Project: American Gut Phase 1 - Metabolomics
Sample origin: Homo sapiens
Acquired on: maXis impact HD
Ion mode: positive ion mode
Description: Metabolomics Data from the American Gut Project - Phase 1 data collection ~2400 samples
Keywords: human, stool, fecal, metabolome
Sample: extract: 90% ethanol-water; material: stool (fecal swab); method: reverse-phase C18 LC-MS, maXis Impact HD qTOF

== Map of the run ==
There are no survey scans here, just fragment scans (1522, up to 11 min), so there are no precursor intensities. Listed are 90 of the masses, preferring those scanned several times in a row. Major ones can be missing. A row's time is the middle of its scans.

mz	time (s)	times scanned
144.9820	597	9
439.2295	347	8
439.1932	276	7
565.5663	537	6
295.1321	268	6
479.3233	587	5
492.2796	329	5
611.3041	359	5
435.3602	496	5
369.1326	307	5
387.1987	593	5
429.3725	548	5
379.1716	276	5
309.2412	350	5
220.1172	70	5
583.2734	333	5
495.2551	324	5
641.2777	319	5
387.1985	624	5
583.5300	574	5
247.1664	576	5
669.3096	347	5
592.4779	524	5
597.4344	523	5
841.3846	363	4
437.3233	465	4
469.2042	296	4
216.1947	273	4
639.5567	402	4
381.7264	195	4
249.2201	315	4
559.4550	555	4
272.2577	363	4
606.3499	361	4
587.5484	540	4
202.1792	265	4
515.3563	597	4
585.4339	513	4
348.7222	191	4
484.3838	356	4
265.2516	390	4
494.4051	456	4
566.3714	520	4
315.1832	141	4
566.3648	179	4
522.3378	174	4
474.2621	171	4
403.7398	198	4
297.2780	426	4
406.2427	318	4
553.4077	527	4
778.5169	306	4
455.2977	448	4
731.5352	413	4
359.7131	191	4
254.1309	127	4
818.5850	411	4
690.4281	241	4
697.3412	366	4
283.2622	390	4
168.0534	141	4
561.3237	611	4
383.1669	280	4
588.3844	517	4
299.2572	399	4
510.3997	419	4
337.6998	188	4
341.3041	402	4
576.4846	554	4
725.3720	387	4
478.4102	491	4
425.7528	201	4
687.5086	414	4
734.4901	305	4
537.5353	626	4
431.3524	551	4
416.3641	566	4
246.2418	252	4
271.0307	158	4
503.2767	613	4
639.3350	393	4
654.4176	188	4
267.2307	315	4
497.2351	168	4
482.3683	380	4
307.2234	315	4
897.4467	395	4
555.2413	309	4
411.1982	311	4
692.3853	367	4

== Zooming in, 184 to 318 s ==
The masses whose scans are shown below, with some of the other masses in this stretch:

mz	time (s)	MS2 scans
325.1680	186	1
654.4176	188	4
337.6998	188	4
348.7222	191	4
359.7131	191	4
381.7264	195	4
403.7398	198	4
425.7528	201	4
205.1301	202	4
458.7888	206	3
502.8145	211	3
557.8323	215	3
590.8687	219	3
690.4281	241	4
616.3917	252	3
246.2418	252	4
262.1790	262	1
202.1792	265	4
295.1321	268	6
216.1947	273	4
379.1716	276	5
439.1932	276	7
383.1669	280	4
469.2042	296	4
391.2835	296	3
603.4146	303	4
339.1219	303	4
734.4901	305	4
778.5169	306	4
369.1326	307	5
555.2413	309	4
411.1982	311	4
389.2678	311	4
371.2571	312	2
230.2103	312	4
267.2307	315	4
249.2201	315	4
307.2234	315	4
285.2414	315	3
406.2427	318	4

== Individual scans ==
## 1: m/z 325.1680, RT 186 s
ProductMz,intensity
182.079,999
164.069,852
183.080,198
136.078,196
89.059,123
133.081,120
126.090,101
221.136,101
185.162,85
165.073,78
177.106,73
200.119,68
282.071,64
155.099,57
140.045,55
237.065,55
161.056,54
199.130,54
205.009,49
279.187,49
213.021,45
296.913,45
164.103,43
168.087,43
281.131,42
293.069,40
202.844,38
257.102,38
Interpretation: By mass alone: 140.045 C5H6N3O2+, 89.059 C4H9O2+.

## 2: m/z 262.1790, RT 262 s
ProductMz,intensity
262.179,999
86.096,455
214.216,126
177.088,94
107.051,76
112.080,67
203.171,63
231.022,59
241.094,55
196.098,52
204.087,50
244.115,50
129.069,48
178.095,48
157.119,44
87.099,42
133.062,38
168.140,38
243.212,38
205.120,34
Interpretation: Ion formula probably C16H24NO2+.

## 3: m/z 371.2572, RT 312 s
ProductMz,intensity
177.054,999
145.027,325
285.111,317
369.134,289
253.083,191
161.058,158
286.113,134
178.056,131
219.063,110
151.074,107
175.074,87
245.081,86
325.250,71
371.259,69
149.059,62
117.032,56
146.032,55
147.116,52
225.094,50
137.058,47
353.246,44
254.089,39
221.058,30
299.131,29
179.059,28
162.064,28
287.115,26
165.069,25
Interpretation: Ion formula C24H35O3+; adduct and structure open. This scan alone may not settle the call.

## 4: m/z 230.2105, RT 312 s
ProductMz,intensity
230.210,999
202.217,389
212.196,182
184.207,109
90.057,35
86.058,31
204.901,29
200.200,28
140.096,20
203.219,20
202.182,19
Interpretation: C13H28NO2+; most likely C13H27NO2 as [M+H]+. No structure assigned. This scan alone may not settle the call. (p = 0.83).
Peaks:
  230.210 = C13H28NO2+ (precursor)
  202.217 = C12H28NO+
  200.200 = C12H26NO+

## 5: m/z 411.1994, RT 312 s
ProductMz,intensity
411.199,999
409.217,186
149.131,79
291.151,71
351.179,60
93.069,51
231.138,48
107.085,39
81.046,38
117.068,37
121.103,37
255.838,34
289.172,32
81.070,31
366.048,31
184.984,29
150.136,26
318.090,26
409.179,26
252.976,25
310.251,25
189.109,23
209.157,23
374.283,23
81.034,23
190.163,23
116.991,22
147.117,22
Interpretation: Ion formula probably C19H32NaO8+. This scan alone may not settle the call.

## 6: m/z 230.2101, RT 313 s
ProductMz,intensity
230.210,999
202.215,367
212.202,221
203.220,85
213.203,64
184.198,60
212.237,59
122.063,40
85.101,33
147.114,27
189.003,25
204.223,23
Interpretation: Ion formula C13H28NO2+; adduct and structure open. This scan alone may not settle the call.

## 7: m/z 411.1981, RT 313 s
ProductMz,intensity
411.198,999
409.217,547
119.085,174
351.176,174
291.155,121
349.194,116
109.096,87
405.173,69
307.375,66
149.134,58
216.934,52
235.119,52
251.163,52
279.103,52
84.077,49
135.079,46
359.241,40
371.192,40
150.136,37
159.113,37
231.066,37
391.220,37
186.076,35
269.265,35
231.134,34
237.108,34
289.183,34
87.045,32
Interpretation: Ion formula probably C19H32NaO8+.

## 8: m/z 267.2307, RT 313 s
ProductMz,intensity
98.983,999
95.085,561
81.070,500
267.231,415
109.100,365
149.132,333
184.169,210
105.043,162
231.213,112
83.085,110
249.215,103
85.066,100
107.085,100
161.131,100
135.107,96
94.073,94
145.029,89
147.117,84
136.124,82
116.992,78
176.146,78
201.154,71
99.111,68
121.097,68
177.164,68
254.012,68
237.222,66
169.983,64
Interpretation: Ion formula probably C17H31O2+. (p = 0.87).
Ranked candidates for C17H30O2 [M+H]+:
  0.10 Hydroprene, CCOC(=O)C=C(C)C=CCC(C)CCCC(C)C
  0.05 CC1(C)CCCC2(C)C3CCC(C31)C2C(O)CCO
  0.04 CC1(C)CCCC2(C)C1C(O)CC1(C)OCCCC12
  0.81 other
Peaks:
  267.231 = C17H31O2+ (precursor)
  237.222 = C16H29O+
  177.164 = C13H21+
  149.132 = C11H17+
  109.100 = C8H13+
  107.085 = C8H11+
  95.085 = C7H11+
  83.085 = C6H11+
  81.070 = C6H9+

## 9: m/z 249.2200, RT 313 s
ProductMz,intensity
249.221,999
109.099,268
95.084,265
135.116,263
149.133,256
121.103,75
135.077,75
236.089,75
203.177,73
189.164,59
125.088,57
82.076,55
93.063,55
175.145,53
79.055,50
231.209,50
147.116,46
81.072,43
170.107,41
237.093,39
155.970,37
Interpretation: Ion formula C17H29O+; adduct and structure open. This scan alone may not settle the call.

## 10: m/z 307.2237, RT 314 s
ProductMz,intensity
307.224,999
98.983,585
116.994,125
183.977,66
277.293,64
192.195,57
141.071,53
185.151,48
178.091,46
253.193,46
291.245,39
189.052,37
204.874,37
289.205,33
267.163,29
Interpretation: Ion formula C17H32NaO3+; adduct and structure open. This ion alone may not settle the call.

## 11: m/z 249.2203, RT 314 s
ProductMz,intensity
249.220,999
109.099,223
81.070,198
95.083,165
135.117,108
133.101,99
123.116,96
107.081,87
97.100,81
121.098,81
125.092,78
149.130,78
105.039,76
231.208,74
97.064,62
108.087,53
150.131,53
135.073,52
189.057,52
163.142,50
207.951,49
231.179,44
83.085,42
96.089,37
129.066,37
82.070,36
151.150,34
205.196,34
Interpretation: Ion formula C17H29O+; adduct and structure open. This scan alone may not settle the call.

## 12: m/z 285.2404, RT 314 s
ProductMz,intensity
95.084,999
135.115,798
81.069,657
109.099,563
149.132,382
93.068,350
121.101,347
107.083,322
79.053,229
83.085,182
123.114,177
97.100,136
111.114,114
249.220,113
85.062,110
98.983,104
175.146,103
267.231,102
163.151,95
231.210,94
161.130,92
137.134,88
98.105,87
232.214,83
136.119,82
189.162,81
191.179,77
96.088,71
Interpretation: Ion formula C17H33O3+; adduct and structure open. This scan alone may not settle the call. (p = 0.94).
Peaks:
  267.231 = C17H31O2+
  249.220 = C17H29O+
  231.210 = C17H27+
  191.179 = C14H23+
  189.162 = C14H21+
  149.132 = C11H17+
  121.101 = C9H13+
  95.084 = C7H11+
  83.085 = C6H11+
  81.069 = C6H9+
  79.053 = C6H7+

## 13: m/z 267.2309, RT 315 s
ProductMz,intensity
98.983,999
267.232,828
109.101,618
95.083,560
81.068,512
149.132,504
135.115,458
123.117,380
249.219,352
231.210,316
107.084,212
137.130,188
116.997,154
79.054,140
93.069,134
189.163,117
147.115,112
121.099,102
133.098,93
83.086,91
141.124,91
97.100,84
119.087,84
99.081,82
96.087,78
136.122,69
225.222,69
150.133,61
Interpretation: Ion formula probably C17H31O2+. This scan alone may not settle the call.

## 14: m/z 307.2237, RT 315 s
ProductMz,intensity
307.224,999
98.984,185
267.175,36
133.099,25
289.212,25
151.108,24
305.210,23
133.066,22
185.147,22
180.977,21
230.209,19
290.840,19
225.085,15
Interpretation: Ion formula C17H32NaO3+; adduct and structure open. This ion alone may not settle the call.

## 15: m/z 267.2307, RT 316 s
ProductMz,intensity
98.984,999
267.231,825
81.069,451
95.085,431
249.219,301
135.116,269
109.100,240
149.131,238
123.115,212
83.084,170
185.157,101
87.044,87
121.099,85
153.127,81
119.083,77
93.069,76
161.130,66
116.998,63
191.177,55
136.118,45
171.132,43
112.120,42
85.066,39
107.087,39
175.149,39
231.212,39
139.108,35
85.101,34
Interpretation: Ion formula probably C17H31O2+. This scan alone may not settle the call.

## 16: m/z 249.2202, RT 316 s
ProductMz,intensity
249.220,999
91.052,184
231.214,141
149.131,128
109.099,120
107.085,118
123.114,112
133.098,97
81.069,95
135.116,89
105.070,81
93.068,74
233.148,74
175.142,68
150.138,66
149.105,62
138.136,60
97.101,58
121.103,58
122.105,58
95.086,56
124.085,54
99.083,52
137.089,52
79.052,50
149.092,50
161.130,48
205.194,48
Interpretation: Ion formula C17H29O+; adduct and structure open. This scan alone may not settle the call.

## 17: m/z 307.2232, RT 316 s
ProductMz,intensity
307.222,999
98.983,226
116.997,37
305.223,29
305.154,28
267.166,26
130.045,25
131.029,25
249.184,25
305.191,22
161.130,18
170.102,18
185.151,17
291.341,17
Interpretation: Ion formula C17H32NaO3+; adduct and structure open. This ion alone may not settle the call.

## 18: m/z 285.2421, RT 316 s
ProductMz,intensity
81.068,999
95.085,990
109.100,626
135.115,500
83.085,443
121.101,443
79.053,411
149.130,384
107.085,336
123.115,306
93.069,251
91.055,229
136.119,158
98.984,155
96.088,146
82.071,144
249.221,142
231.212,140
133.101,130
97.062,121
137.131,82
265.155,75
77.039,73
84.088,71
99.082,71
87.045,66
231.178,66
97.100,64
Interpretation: Ion formula C17H33O3+; adduct and structure open. (p = 0.99).
Peaks:
  249.221 = C17H29O+
  231.212 = C17H27+
  137.131 = C10H17+
  133.101 = C10H13+
  121.101 = C9H13+
  109.100 = C8H13+
  107.085 = C8H11+
  95.085 = C7H11+
  93.069 = C7H9+
  91.055 = C7H7+
  83.085 = C6H11+
  79.053 = C6H7+
  77.039 = C6H5+

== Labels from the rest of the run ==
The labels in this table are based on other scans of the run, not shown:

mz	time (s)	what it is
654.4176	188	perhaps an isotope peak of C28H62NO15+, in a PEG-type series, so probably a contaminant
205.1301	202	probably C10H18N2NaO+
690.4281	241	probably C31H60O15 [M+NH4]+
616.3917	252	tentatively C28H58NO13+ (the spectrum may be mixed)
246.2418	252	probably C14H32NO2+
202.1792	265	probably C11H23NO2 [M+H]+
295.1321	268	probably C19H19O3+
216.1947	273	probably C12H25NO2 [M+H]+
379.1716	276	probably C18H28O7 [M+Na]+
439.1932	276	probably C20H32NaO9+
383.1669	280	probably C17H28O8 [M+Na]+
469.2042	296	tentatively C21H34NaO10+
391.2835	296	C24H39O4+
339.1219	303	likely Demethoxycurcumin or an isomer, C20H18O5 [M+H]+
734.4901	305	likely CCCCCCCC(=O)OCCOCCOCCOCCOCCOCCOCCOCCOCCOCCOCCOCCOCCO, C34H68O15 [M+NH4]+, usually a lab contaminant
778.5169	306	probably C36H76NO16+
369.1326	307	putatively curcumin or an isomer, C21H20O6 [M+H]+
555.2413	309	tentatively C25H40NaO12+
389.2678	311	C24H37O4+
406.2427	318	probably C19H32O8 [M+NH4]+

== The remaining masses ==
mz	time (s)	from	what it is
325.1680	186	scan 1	unknown
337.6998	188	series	likely a PEG-type polymer or detergent, in a series with steps of C2H4O
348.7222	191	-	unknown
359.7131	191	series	likely a PEG-type polymer or detergent, in a series with steps of C2H4O
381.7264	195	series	likely a PEG-type polymer or detergent, in a series with steps of C2H4O
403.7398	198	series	likely a PEG-type polymer or detergent, in a series with steps of C2H4O
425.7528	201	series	likely a PEG-type polymer or detergent, in a series with steps of C2H4O
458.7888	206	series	likely a PEG-type polymer or detergent, in a series with steps of C2H4O
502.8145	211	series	likely a PEG-type polymer or detergent, in a series with steps of C2H4O
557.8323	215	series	likely a PEG-type polymer or detergent, in a series with steps of C2H4O
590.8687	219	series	likely a PEG-type polymer or detergent, in a series with steps of C2H4O
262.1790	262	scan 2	tentatively C16H24NO2+
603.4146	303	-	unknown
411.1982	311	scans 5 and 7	tentatively C19H32NaO8+
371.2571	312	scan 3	probably C24H35O3+
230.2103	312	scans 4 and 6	probably C13H27NO2 [M+H]+
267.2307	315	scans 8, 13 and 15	tentatively C17H31O2+
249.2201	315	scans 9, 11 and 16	probably C17H29O+
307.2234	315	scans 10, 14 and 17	probably C17H32NaO3+
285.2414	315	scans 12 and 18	probably C17H33O3+